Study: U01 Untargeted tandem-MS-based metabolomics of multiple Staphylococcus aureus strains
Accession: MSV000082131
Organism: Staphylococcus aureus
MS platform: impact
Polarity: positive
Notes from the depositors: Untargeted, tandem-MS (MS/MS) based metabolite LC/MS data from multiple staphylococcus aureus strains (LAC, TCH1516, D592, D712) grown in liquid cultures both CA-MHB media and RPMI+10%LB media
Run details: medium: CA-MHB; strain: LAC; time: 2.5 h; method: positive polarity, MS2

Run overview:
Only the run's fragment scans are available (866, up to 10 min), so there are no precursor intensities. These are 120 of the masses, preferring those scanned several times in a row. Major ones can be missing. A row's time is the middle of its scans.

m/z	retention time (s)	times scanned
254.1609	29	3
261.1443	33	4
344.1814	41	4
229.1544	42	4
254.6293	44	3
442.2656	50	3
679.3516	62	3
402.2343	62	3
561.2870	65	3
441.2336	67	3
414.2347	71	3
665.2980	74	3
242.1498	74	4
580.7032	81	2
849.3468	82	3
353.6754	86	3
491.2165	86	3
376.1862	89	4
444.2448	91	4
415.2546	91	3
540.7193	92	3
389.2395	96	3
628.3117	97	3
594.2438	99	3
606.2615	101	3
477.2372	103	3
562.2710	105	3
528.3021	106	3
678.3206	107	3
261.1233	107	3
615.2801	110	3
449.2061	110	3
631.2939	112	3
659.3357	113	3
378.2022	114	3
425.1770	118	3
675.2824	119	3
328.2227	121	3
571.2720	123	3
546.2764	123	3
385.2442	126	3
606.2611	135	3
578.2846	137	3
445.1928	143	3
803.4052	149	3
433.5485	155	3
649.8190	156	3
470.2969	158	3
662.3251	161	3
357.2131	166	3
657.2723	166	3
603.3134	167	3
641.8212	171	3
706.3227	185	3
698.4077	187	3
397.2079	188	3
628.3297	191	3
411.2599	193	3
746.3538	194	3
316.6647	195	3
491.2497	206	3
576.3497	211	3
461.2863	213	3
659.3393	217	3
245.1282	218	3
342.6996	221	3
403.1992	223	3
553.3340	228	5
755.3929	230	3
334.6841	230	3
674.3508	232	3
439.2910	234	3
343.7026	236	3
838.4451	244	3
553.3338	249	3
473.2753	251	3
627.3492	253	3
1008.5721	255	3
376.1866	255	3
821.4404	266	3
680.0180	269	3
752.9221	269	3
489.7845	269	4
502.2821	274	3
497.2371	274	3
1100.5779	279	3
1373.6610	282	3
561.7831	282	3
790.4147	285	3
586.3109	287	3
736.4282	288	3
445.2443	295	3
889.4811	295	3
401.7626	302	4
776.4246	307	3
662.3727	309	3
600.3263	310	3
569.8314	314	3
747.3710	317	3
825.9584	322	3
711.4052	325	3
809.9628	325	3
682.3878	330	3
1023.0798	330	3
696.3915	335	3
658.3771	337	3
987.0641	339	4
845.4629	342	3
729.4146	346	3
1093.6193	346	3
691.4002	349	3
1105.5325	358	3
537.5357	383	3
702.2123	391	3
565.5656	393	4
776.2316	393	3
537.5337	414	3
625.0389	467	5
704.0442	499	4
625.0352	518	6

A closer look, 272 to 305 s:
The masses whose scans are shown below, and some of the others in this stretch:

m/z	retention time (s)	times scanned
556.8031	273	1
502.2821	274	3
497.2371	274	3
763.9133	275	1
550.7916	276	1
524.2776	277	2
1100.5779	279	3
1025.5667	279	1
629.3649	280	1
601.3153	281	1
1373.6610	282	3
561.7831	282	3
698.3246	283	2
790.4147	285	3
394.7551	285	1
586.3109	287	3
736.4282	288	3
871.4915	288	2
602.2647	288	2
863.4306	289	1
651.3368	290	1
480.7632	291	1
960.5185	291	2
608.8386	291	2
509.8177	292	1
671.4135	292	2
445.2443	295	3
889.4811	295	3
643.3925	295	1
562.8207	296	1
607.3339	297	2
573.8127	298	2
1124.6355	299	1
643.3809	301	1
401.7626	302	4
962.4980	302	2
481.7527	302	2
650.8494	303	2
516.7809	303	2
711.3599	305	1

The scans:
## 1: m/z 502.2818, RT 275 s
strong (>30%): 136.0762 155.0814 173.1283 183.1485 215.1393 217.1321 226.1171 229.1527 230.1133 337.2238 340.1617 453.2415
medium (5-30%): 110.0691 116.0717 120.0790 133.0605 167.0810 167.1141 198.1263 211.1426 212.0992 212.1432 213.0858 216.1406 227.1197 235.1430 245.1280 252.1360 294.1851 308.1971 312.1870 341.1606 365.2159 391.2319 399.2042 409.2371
Fragments with one fitting formula: 136.0762 C8H10NO+.

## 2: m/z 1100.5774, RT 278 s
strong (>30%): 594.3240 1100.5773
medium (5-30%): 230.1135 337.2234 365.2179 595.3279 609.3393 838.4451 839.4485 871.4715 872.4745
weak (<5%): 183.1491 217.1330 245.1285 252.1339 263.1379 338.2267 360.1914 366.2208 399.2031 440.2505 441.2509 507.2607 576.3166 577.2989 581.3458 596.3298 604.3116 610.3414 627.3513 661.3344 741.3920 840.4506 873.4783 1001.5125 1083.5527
Ion formula C55H78N11O13+; adduct and structure open. Confidence 0.98.
Peak formulas, by exact mass:
- 217.1330 C13H17N2O+
- 1100.5773 C55H78N11O13+ precursor

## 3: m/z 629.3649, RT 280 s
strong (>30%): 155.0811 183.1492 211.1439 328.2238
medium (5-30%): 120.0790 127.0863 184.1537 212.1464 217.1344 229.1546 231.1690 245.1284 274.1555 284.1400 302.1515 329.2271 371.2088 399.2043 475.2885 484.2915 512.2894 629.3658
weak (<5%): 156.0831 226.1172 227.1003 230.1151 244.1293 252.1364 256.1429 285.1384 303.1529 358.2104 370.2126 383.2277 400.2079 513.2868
Tentatively CCC(C)C(NC(=O)C1CCCN1C(=O)C(Cc1ccccc1)NC(=O)C1CCCN1C(=O)CN)C(=O)NC(C(=O)O)C(C)C or a related isomer (C32H48N6O7, [M+H]+). Confidence 0.52. Likely class: Polypeptides.
Ranked candidates for C32H48N6O7 [M+H]+:
- CCC(C)C(NC(=O)C1CCCN1C(=O)C(Cc1ccccc1)NC(=O)C1CCCN1C(=O)CN)C(=O)NC(C(=O)O)C(C)C (0.42)
- CC(C)CC(NC(=O)C1CCCN1C(=O)C(Cc1ccccc1)NC(=O)C1CCCN1C(=O)CN)C(=O)NC(C(=O)O)C(C)C (in silico) (0.07)
- not listed (0.51)
Peak formulas, by exact mass:
- 120.0790 C8H10N+
- 127.0863 C6H11N2O+
- 155.0811 C7H11N2O2+
- 183.1492 C10H19N2O+
- 211.1439 C11H19N2O2+
- 229.1546 C11H21N2O3+
- 231.1690 C11H23N2O3+
- 245.1284 C14H17N2O2+
- 302.1515 C21H20NO+
- 370.2126 C21H28N3O3+
- 371.2088 C20H27N4O3+
- 629.3658 C32H49N6O7+ precursor

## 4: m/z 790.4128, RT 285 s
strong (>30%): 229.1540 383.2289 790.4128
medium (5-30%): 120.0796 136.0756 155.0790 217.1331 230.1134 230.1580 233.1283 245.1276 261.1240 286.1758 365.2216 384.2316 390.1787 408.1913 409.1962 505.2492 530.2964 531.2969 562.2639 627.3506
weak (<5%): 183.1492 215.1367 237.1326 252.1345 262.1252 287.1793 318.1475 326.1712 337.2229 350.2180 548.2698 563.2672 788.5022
[M+H]+ of C41H55N7O9; probably CCC(C)C(NC(=O)C1CCCN1C(=O)CNC(=O)C1CCCN1C(=O)C(Cc1ccccc1)NC(=O)C1CCCN1C(=O)C(N)Cc1ccc(O)cc1)C(=O)O or a near isomer. Confidence 0.72.
Peak formulas, by exact mass:
- 120.0796 C8H10N+
- 136.0756 C8H10NO+
- 217.1331 C13H17N2O+
- 229.1540 C11H21N2O3+
- 233.1283 C13H17N2O2+
- 245.1276 C14H17N2O2+
- 390.1787 C23H24N3O3+
- 790.4128 C41H56N7O9+ precursor

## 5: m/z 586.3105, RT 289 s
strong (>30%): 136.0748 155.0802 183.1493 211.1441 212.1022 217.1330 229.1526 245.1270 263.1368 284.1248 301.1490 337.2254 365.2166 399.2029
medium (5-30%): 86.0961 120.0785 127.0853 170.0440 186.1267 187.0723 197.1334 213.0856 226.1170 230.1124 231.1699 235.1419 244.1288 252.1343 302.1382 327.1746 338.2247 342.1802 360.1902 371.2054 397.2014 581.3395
Fragments with one fitting formula: 86.0961 C5H12N+.

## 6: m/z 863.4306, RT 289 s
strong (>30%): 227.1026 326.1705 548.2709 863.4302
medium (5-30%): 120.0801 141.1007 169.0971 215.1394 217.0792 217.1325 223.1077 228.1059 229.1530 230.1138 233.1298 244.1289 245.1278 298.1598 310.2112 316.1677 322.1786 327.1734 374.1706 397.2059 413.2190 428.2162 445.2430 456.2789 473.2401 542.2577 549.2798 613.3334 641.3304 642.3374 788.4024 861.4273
Likely formula C43H58N8O11 ([M+H]+, ion C43H59N8O11+). Confidence 0.77.
Peak formulas, by exact mass:
- 120.0801 C8H10N+
- 141.1007 C7H13N2O+
- 169.0971 C8H13N2O2+
- 215.1394 C10H19N2O3+
- 217.1325 C13H17N2O+
- 223.1077 C11H15N2O3+
- 229.1530 C11H21N2O3+
- 233.1298 C18H17+
- 245.1278 C14H17N2O2+
- 310.2112 C16H28N3O3+

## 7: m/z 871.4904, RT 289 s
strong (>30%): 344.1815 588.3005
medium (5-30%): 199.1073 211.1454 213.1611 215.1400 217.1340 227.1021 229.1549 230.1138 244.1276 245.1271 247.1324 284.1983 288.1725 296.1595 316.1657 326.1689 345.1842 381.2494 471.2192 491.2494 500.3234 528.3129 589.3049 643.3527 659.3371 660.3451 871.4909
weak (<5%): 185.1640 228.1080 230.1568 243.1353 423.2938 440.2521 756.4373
Likely formula C43H66N8O11 ([M+H]+, ion C43H67N8O11+). Confidence 0.75.
Peak formulas, by exact mass:
- 185.1640 C10H21N2O+
- 199.1073 C9H15N2O3+
- 211.1454 C16H19+
- 213.1611 C16H21+
- 217.1340 C13H17N2O+
- 229.1549 C11H21N2O3+
- 245.1271 C14H17N2O2+
- 284.1983 C19H26NO+
- 288.1725 C21H22N+
- 871.4909 C43H67N8O11+ precursor

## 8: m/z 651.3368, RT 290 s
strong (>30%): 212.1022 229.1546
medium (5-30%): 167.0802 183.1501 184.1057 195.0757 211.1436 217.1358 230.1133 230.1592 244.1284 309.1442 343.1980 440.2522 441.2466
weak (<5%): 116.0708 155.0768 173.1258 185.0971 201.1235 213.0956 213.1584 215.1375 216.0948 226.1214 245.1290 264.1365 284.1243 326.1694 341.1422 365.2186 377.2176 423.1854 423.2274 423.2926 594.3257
Likely formula C30H46N6O10 ([M+H]+, ion C30H47N6O10+). A better scan would help confirm this. Confidence 0.86.
Peak formulas, by exact mass:
- 167.0802 C8H11N2O2+
- 195.0757 C9H11N2O3+
- 211.1436 C11H19N2O2+
- 212.1022 C9H14N3O3+
- 213.1584 C11H21N2O2+
- 215.1375 C10H19N2O3+
- 229.1546 C11H21N2O3+
- 230.1133 C9H16N3O4+
- 244.1284 C10H18N3O4+
- 326.1694 C15H24N3O5+
- 440.2522 C25H34N3O4+

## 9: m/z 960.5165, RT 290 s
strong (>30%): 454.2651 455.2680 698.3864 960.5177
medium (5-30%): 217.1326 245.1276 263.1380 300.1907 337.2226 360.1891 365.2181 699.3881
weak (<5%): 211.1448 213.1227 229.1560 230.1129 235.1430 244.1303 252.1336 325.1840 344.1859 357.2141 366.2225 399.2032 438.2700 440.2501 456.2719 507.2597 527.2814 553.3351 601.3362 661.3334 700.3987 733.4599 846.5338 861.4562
Likely formula C49H69N9O11 ([M+H]+, ion C49H70N9O11+). Confidence 0.87.
Peak formulas, by exact mass:
- 217.1326 C13H17N2O+
- 245.1276 C14H17N2O2+
- 263.1380 C14H19N2O3+
- 960.5177 C49H70N9O11+ precursor

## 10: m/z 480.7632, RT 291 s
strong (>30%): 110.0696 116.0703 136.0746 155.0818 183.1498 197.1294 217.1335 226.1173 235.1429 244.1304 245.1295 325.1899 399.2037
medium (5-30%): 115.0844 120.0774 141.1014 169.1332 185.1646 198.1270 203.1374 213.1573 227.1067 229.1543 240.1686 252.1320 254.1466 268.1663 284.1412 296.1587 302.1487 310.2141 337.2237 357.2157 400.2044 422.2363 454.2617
Fragments with one fitting formula: 116.0703 C5H10NO2+.

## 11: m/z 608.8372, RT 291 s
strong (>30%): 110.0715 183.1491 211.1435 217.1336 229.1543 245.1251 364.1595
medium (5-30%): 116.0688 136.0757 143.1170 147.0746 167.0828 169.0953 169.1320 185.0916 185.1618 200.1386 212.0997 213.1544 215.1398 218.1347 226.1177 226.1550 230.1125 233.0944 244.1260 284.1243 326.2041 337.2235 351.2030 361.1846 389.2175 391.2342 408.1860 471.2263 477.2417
Fragments with one fitting formula: 147.0746 C5H11N2O3+, 116.0688 C5H10NO2+.

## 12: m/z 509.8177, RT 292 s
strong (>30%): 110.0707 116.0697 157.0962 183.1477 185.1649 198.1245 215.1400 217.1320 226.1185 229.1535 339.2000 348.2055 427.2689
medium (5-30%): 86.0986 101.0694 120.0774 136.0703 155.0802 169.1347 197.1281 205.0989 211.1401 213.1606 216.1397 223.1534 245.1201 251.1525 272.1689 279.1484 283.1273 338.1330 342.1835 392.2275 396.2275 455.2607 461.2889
Fragments with one fitting formula: 116.0697 C5H10NO2+, 101.0694 C4H9N2O+.

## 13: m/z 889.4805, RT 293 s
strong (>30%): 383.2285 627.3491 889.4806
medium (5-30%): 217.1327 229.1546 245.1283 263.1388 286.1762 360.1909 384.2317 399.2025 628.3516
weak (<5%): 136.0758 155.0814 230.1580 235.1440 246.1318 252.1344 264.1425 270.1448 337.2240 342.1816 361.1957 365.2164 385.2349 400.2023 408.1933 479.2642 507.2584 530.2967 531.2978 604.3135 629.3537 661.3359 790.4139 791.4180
Tentatively CCC(C)C(NC(=O)C1CCCN1C(=O)CNC(=O)C1CCCN1C(=O)C(Cc1ccccc1)NC(=O)C1CCCN1C(=O)C(Cc1ccc(O)cc1)NC(=O)C(N)C(C)C)C(=O)O or a related isomer (C46H64N8O10, [M+H]+). Confidence 0.51.
Ranked candidates for C46H64N8O10 [M+H]+:
- CCC(C)C(NC(=O)C1CCCN1C(=O)CNC(=O)C1CCCN1C(=O)C(Cc1ccccc1)NC(=O)C1CCCN1C(=O)C(Cc1ccc(O)cc1)NC(=O)C(N)C(C)C)C(=O)O (0.38)
- not listed (0.62)
Peak formulas, by exact mass:
- 217.1327 C13H17N2O+
- 229.1546 C11H21N2O3+
- 235.1440 C13H19N2O2+
- 263.1388 C14H19N2O3+
- 889.4806 C46H65N8O10+ precursor

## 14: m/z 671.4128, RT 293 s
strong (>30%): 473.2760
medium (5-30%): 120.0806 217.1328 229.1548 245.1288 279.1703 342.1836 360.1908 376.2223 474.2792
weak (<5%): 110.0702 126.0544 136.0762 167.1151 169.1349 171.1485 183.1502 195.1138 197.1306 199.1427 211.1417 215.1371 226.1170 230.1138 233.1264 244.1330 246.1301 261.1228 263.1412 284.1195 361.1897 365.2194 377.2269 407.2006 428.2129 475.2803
Tentatively CC(C)CC(NC(=O)C(Cc1ccccc1)NC(=O)C1CCCN1C(=O)C1CCCN1C(=O)C(NC(=O)C(N)C(C)C)C(C)C)C(=O)O or a related isomer (C35H54N6O7, [M+H]+). Confidence 0.57.
Peak formulas, by exact mass:
- 120.0806 C8H10N+
- 217.1328 C13H17N2O+
- 229.1548 C11H21N2O3+
- 233.1264 C13H17N2O2+
- 245.1288 C14H17N2O2+
- 279.1703 C15H23N2O3+
- 342.1836 C24H24NO+
- 360.1908 C19H26N3O4+
- 473.2760 C25H37N4O5+

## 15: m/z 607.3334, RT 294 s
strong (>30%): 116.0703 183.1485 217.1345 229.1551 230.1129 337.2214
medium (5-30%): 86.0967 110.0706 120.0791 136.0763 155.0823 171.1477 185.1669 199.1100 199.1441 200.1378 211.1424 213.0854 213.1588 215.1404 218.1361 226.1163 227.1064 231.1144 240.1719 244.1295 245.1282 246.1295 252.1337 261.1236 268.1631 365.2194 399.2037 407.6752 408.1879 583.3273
Fragments with one fitting formula: 116.0703 C5H10NO2+, 86.0967 C5H12N+.

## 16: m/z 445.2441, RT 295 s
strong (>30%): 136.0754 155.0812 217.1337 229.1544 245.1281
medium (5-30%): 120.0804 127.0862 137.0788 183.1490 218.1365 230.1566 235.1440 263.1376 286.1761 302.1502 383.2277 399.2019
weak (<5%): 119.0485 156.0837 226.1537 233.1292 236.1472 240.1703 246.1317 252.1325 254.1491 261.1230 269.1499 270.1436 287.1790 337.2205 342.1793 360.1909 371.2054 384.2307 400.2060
Precursor loses C2H6O to 399.2019. Fragments with one fitting formula: 120.0804 C8H10N+. Tentative formulas, best first: C23H33N4O5+ 0.12.

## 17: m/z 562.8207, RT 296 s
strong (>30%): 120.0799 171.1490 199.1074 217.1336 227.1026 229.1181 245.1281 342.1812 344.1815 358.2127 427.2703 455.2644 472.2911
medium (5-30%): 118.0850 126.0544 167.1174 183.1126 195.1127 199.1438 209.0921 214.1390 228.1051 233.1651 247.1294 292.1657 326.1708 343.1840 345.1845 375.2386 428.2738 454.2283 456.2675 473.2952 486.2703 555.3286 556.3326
Fragments with one fitting formula: 118.0850 C5H12NO2+.

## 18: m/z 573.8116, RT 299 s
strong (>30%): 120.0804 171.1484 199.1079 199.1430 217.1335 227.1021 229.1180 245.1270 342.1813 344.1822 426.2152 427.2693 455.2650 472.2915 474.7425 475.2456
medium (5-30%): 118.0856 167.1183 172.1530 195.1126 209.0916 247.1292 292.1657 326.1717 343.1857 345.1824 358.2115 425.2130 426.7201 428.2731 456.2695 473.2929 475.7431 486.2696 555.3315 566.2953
Fragments with one fitting formula: 167.1183 C9H15N2O+, 120.0804 C8H10N+, 118.0856 C5H12NO2+.

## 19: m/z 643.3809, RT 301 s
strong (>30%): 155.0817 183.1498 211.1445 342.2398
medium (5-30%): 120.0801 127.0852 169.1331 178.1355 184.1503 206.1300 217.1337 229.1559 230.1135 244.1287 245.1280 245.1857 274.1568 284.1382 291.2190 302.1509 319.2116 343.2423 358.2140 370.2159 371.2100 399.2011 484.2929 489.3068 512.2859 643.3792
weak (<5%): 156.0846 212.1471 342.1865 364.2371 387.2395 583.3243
Likely formula C33H50N6O7 ([M+H]+, ion C33H51N6O7+). Confidence 0.84. Likely class: Polypeptides.
Ranked candidates for C33H50N6O7 [M+H]+:
- CCC(C)C(NC(=O)C(NC(=O)C1CCCN1C(=O)C(Cc1ccccc1)NC(=O)C1CCCN1C(=O)CN)C(C)CC)C(=O)O (0.09)
- CCC(C)C(NC(=O)C1CCCN1C(=O)C(Cc1ccccc1)NC(=O)C1CCCN1C(=O)CN)C(=O)NC(CC(C)C)C(=O)O (0.03)
- not listed (0.88)
Peak formulas, by exact mass:
- 120.0801 C8H10N+
- 127.0852 C6H11N2O+
- 155.0817 C7H11N2O2+
- 169.1331 C9H17N2O+
- 183.1498 C10H19N2O+
- 211.1445 C11H19N2O2+
- 217.1337 C13H17N2O+
- 230.1135 C9H16N3O4+
- 244.1287 C10H18N3O4+
- 245.1280 C14H17N2O2+
- 245.1857 C12H25N2O3+
- 274.1568 C20H20N+
- 284.1382 C16H18N3O2+
- 358.2140 C25H28NO+
- 364.2371 C23H30N3O+
- 399.2011 C21H27N4O4+
- 583.3243 C30H43N6O6+ loss of C3H8O
- 643.3792 C33H51N6O7+ precursor

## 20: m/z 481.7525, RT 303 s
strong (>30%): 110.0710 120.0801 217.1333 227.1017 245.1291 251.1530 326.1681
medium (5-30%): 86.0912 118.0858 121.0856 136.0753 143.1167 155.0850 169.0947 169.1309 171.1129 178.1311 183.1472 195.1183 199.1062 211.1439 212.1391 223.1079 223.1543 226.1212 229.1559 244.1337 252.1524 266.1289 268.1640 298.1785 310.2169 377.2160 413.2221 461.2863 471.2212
Fragments with one fitting formula: 155.0850 C12H11+, 120.0801 C8H10N+, 118.0858 C5H12NO2+.

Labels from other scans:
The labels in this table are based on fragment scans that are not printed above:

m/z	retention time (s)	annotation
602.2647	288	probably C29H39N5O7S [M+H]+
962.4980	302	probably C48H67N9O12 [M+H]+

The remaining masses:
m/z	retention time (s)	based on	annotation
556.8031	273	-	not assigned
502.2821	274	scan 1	not assigned
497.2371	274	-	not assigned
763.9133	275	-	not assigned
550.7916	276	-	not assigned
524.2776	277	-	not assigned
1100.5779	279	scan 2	C55H78N11O13+
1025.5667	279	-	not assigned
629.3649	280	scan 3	tentatively CCC(C)C(NC(=O)C1CCCN1C(=O)C(Cc1ccccc1)NC(=O)C1CCCN1C(=O)CN)C(=O)NC(C(=O)O)C(C)C or an isomer, C32H48N6O7 [M+H]+
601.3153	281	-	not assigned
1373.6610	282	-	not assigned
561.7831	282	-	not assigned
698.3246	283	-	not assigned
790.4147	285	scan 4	likely CCC(C)C(NC(=O)C1CCCN1C(=O)CNC(=O)C1CCCN1C(=O)C(Cc1ccccc1)NC(=O)C1CCCN1C(=O)C(N)Cc1ccc(O)cc1)C(=O)O or an isomer, C41H55N7O9 [M+H]+
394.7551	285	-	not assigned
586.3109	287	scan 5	not assigned
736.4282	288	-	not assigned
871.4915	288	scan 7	probably C43H66N8O11 [M+H]+
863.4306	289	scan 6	probably C43H58N8O11 [M+H]+
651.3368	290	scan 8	probably C30H46N6O10 [M+H]+
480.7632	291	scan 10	not assigned
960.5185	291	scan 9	probably C49H69N9O11 [M+H]+
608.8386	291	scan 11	not assigned
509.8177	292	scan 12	not assigned
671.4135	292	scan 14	tentatively CC(C)CC(NC(=O)C(Cc1ccccc1)NC(=O)C1CCCN1C(=O)C1CCCN1C(=O)C(NC(=O)C(N)C(C)C)C(C)C)C(=O)O or an isomer, C35H54N6O7 [M+H]+
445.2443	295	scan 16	not assigned
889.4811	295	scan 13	tentatively CCC(C)C(NC(=O)C1CCCN1C(=O)CNC(=O)C1CCCN1C(=O)C(Cc1ccccc1)NC(=O)C1CCCN1C(=O)C(Cc1ccc(O)cc1)NC(=O)C(N)C(C)C)C(=O)O or an isomer, C46H64N8O10 [M+H]+
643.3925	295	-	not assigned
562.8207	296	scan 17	not assigned
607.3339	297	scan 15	not assigned
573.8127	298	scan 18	not assigned
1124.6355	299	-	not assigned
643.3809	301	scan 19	probably C33H50N6O7 [M+H]+
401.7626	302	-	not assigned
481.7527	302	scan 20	not assigned
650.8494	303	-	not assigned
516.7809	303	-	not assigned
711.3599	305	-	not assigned